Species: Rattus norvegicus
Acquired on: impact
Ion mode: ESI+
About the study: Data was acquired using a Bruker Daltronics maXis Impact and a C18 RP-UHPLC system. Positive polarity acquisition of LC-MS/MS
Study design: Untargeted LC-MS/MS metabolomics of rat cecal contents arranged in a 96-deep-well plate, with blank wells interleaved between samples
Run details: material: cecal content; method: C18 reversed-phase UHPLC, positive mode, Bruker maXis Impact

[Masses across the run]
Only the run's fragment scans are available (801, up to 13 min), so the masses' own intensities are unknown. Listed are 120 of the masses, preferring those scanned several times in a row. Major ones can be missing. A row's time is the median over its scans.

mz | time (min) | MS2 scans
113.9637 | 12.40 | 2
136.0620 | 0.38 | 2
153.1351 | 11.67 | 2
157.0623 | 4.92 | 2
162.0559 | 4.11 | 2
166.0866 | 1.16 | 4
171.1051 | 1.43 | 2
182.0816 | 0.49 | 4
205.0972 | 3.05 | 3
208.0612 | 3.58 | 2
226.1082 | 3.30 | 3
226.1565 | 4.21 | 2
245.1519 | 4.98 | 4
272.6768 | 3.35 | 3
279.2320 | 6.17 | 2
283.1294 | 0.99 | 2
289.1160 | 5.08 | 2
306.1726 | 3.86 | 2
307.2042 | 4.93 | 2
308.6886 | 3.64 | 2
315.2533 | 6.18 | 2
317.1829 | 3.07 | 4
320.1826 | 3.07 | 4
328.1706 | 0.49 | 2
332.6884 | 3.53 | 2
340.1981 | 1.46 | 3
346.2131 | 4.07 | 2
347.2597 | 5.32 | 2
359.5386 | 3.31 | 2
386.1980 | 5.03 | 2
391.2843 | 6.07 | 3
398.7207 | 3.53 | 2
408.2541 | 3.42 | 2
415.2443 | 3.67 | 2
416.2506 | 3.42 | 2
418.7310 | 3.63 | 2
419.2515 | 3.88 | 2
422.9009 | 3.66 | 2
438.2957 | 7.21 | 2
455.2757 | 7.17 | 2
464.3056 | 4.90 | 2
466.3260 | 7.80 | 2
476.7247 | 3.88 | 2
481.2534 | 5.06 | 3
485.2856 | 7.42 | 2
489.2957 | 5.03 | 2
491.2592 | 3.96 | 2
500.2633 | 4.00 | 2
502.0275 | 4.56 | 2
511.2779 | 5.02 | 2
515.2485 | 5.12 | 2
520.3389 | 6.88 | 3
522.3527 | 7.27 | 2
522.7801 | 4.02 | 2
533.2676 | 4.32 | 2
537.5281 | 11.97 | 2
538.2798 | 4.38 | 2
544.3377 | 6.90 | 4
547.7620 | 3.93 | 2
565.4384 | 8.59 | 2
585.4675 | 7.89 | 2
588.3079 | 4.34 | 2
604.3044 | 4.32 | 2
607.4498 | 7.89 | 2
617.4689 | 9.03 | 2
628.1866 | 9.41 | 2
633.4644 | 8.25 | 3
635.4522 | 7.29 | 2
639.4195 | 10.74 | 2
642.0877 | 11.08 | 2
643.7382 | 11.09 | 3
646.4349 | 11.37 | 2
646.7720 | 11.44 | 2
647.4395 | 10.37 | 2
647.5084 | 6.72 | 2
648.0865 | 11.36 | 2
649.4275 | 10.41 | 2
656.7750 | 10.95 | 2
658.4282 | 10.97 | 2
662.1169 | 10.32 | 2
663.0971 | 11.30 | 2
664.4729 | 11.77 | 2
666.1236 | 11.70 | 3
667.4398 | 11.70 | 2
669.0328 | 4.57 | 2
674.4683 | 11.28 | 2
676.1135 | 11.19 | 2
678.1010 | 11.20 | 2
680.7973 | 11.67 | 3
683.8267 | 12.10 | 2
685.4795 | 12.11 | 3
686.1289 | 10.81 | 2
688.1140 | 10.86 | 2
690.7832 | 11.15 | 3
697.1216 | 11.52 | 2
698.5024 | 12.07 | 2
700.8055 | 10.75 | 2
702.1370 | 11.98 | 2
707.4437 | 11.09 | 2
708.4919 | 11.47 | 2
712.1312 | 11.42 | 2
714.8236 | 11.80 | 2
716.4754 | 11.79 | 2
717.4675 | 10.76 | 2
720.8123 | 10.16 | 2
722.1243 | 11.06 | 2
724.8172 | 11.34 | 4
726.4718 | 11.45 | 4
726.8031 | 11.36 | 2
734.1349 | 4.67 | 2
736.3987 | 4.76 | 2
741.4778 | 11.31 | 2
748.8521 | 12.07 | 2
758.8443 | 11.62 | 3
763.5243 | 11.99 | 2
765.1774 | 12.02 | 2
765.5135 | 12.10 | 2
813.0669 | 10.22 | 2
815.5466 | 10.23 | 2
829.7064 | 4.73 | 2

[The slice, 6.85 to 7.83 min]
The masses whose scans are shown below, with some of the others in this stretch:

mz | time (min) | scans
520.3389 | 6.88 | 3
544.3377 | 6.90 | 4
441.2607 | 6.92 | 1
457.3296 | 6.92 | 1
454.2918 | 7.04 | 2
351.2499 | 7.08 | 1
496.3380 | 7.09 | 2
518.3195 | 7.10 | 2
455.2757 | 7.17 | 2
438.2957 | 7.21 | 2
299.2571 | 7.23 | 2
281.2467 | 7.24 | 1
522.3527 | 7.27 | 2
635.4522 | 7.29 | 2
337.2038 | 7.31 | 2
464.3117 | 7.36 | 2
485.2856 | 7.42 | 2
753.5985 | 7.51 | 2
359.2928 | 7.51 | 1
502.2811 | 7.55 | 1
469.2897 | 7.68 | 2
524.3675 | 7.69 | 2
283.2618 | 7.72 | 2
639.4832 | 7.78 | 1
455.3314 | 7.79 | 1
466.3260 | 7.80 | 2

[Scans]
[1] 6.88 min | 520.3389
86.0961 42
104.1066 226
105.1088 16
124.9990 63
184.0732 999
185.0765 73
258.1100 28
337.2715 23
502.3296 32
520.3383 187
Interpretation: Level 3: LPC 18:2 | C26H50NO7P | [M+H]+. The chain is known only by its carbons and double bonds.
Annotated peaks: m/z 520.3383 C26H51NO7P+ (precursor); m/z 124.9990 C2H6O4P+; m/z 104.1066 C5H14NO+; m/z 86.0961 C5H12N+

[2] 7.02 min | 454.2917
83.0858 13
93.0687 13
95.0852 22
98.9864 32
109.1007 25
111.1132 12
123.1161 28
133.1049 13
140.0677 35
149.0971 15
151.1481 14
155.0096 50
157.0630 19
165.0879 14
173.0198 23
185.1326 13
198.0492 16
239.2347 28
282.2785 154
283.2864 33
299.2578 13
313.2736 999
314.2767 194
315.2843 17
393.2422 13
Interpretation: Fragments are those of a lysophosphatidylethanolamine. Mass fits LPE 16:0, C21H44NO7P, as [M+H]+.
Annotated peaks: m/z 313.2736 C19H37O3+; m/z 282.2785 C18H36NO+; m/z 155.0096 C3H8O5P+

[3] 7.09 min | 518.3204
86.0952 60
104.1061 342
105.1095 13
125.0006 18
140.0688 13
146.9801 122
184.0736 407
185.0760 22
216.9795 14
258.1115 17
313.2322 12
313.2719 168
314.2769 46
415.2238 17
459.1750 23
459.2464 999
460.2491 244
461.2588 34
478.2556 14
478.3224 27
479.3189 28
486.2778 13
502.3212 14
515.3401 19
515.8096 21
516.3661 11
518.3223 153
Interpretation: C24H50NO7P, [M+Na]+: LPC 16:0 or an isomer (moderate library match).
Annotated peaks: m/z 518.3223 C24H50NNaO7P+ (precursor); m/z 459.2464 C21H41NaO7P+ (C3H9N lost); m/z 415.2238 C19H37NaO6P+; m/z 313.2719 C19H37O3+; m/z 104.1061 C5H14NO+; m/z 86.0952 C5H12N+

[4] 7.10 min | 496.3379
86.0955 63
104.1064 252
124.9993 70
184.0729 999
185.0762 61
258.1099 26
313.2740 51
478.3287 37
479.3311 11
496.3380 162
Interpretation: Comes out with scan 3, and the two masses fit one molecule, C24H50NO7P, as [M+Na]+ there and [M+H]+ here. Lipid: LPC 16:0 (C24H50NO7P, [M+H]+).
Annotated peaks: m/z 496.3380 C24H51NO7P+ (precursor); m/z 313.2740 C19H37O3+; m/z 184.0729 C5H15NO4P+; m/z 124.9993 C2H6O4P+; m/z 104.1064 C5H14NO+; m/z 86.0955 C5H12N+

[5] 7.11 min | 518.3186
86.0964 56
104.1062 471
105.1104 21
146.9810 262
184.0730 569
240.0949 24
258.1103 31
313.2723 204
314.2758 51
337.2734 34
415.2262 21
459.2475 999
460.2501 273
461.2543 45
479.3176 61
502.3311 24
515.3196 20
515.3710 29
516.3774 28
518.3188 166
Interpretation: Appears at about the same time as scan 4, and together they fit one molecule, C24H50NO7P, as [M+H]+ there and [M+Na]+ here. Tentative: LPC 16:0 (C24H50NO7P, [M+Na]+).
Annotated peaks: m/z 518.3188 C24H50NNaO7P+ (precursor); m/z 459.2475 C21H41NaO7P+ (C3H9N lost); m/z 313.2723 C19H37O3+; m/z 146.9810 C2H5NaO4P+; m/z 104.1062 C5H14NO+; m/z 86.0964 C5H12N+

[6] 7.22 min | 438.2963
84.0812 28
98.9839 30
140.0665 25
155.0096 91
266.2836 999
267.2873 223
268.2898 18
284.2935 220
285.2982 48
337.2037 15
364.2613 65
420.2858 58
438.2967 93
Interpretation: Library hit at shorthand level: LPE O-16:1 | C21H44NO6P | [M+H]+.
Annotated peaks: m/z 438.2967 C21H45NO6P+ (precursor); m/z 420.2858 C21H43NO5P+ (H2O lost); m/z 364.2613 C18H39NO4P+ (C3H6O2 lost); m/z 284.2935 C18H38NO+; m/z 266.2836 C18H36N+; m/z 155.0096 C3H8O5P+; m/z 98.9839 H4O4P+; m/z 84.0812 C5H10N+

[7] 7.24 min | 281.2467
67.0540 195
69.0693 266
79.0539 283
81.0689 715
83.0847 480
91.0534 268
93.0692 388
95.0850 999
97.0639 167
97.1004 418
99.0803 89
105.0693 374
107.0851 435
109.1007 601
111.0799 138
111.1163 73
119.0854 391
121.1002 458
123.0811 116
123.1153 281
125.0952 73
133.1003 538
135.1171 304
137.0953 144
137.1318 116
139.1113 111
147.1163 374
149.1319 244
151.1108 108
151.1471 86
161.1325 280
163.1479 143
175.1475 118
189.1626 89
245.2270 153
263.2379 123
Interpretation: The ion is C18H33O2+.
Annotated peaks: m/z 263.2379 C18H31O+ (H2O lost); m/z 245.2270 C18H29+ (2 H2O lost); m/z 163.1479 C12H19+; m/z 151.1471 C11H19+; m/z 151.1108 C10H15O+; m/z 149.1319 C11H17+; m/z 147.1163 C11H15+; m/z 139.1113 C9H15O+; m/z 137.1318 C10H17+; m/z 137.0953 C9H13O+; m/z 135.1171 C10H15+; m/z 133.1003 C10H13+; m/z 125.0952 C8H13O+; m/z 123.1153 C9H15+; m/z 123.0811 C8H11O+; m/z 121.1002 C9H13+; m/z 119.0854 C9H11+; m/z 111.1163 C8H15+; m/z 111.0799 C7H11O+; m/z 109.1007 C8H13+; m/z 107.0851 C8H11+; m/z 105.0693 C8H9+; m/z 99.0803 C6H11O+; m/z 97.1004 C7H13+; m/z 97.0639 C6H9O+; m/z 95.0850 C7H11+; m/z 93.0692 C7H9+; m/z 91.0534 C7H7+; m/z 83.0847 C6H11+; m/z 81.0689 C6H9+; m/z 79.0539 C6H7+; m/z 69.0693 C5H9+; m/z 67.0540 C5H7+

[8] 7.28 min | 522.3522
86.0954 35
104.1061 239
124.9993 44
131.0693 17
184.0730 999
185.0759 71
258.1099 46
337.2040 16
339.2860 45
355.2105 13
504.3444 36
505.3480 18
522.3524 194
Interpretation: [M+H]+ of LPC 18:1, C26H52NO7P (rule-based lipid annotation). Double-bond position and branching are not determined.
Annotated peaks: m/z 522.3524 C26H53NO7P+ (precursor); m/z 339.2860 C21H39O3+; m/z 184.0730 C5H15NO4P+; m/z 124.9993 C2H6O4P+; m/z 104.1061 C5H14NO+

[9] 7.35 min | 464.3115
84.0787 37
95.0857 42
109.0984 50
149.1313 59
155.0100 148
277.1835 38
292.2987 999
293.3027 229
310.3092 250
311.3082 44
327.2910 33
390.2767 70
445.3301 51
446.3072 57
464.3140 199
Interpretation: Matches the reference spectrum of LPE O-18:2: C23H46NO6P, ion [M+H]+. Double-bond position and branching are not determined.
Annotated peaks: m/z 464.3140 C23H47NO6P+ (precursor); m/z 446.3072 C23H45NO5P+ (H2O lost); m/z 390.2767 C20H41NO4P+ (C3H6O2 lost); m/z 310.3092 C20H40NO+; m/z 292.2987 C20H38N+; m/z 155.0100 C3H8O5P+

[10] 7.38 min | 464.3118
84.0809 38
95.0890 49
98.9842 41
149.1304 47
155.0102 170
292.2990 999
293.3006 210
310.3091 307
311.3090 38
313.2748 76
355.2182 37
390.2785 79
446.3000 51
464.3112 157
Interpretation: Ion C23H47NO6P+, likely [M+H]+ of C23H46NO6P; structure open.
Chance of each structure for C23H46NO6P [M+H]+: CCCCCC=CCC=CCCCCCCCCNCCOP(=O)(O)OCC(O)CO (in silico), p=0.14; none of these, p=0.86
Annotated peaks: m/z 464.3112 C23H47NO6P+ (precursor); m/z 446.3000 C23H45NO5P+ (H2O lost); m/z 390.2785 C20H41NO4P+ (C3H6O2 lost); m/z 313.2748 C19H37O3+; m/z 310.3091 C20H40NO+; m/z 292.2990 C20H38N+; m/z 155.0102 C3H8O5P+; m/z 149.1304 C11H17+; m/z 98.9842 H4O4P+

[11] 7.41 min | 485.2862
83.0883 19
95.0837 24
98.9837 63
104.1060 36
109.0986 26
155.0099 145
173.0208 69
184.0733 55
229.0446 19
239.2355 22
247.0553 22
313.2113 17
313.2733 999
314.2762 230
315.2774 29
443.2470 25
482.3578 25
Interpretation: LPG 16:0, C22H45O9P, [M+H]+ (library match).
Annotated peaks: m/z 313.2733 C19H37O3+; m/z 239.2355 C16H31O+; m/z 173.0208 C3H10O6P+; m/z 155.0099 C3H8O5P+

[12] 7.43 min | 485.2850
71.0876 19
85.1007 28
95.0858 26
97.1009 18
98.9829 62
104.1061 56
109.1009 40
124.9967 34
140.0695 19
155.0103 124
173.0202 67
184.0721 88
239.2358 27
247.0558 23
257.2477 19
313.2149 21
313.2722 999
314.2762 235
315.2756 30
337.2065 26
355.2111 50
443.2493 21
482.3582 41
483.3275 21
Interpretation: C22H45O9P, [M+H]+: LPG 16:0 or an isomer (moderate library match).
Annotated peaks: m/z 313.2722 C19H37O3+; m/z 257.2477 C16H33O2+; m/z 239.2358 C16H31O+; m/z 173.0202 C3H10O6P+; m/z 155.0103 C3H8O5P+; m/z 109.1009 C8H13+

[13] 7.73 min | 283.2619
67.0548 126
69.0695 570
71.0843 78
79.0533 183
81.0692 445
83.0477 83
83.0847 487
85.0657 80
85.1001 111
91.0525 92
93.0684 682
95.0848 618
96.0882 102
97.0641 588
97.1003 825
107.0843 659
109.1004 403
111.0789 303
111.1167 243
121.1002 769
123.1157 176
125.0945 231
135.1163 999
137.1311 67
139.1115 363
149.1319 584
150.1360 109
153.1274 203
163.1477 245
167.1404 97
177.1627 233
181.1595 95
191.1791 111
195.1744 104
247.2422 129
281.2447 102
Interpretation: The ion is C18H35O2+. Class: Fatty Acyls.
Annotated peaks: m/z 247.2422 C18H31+ (2 H2O lost); m/z 195.1744 C13H23O+ (C5H12O lost); m/z 181.1595 C12H21O+; m/z 153.1274 C10H17O+; m/z 149.1319 C11H17+; m/z 139.1115 C9H15O+; m/z 137.1311 C10H17+; m/z 135.1163 C10H15+; m/z 125.0945 C8H13O+; m/z 123.1157 C9H15+; m/z 121.1002 C9H13+; m/z 111.1167 C8H15+; m/z 111.0789 C7H11O+; m/z 109.1004 C8H13+; m/z 107.0843 C8H11+; m/z 97.1003 C7H13+; m/z 97.0641 C6H9O+; m/z 95.0848 C7H11+; m/z 93.0684 C7H9+; m/z 91.0525 C7H7+; m/z 85.1001 C6H13+; m/z 85.0657 C5H9O+; m/z 83.0847 C6H11+; m/z 83.0477 C5H7O+; m/z 81.0692 C6H9+; m/z 79.0533 C6H7+; m/z 71.0843 C5H11+; m/z 69.0695 C5H9+; m/z 67.0548 C5H7+

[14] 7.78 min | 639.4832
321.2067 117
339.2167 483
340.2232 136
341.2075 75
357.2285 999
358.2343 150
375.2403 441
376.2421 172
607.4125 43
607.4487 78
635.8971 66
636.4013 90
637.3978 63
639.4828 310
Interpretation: Ranked ion formulas (unconfirmed): C37H67O8+, score 0.21. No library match.

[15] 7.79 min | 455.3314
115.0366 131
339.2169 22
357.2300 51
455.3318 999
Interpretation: Ion C24H48NaO6+, likely [M+Na]+ of C24H48O6; structure open.
Annotated peaks: m/z 455.3318 C24H48NaO6+ (precursor); m/z 339.2169 C17H32NaO5+; m/z 115.0366 C3H8NaO3+

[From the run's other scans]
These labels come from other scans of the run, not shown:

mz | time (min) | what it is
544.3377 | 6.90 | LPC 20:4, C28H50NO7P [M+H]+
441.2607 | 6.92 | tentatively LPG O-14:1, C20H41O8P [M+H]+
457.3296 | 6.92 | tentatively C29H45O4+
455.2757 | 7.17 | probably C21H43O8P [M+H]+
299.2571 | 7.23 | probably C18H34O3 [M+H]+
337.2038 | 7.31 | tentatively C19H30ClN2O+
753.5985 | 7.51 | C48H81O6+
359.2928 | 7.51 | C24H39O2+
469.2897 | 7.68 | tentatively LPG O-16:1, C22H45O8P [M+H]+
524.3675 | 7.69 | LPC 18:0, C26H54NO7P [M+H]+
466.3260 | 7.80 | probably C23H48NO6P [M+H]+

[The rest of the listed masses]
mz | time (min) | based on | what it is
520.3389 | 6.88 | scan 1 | LPC 18:2, C26H50NO7P [M+H]+
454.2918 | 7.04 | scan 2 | LPE 16:0, C21H44NO7P [M+H]+
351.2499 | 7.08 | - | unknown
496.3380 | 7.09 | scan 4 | LPC 16:0, C24H50NO7P [M+H]+
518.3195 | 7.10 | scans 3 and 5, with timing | probably [M+Na]+ of the molecule that gives 496.3380 (LPC 16:0)
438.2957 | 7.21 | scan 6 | putatively LPE O-16:1, C21H44NO6P [M+H]+
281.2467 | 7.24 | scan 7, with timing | probably [M+H-H2O]+ of the molecule that gives 299.2571 (C18H34O3)
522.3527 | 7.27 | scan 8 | LPC 18:1, C26H52NO7P [M+H]+
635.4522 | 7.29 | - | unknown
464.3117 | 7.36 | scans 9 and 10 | putatively LPE O-18:2, C23H46NO6P [M+H]+
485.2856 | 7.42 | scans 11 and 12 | putatively LPG 16:0, C22H45O9P [M+H]+
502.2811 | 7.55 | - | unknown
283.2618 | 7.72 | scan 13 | C18H35O2+
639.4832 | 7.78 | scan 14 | unknown
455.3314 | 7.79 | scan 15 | probably C24H48O6 [M+Na]+

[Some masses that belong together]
- At 7.09 min, 2 masses probably come from one molecule, LPC 16:0 (C24H50NO7P): 496.3380 [M+H]+ and 518.3195 [M+Na]+.
- At 7.23 min, 2 masses probably come from one molecule, C18H34O3: 299.2571 [M+H]+ and 281.2467 [M+H-H2O]+.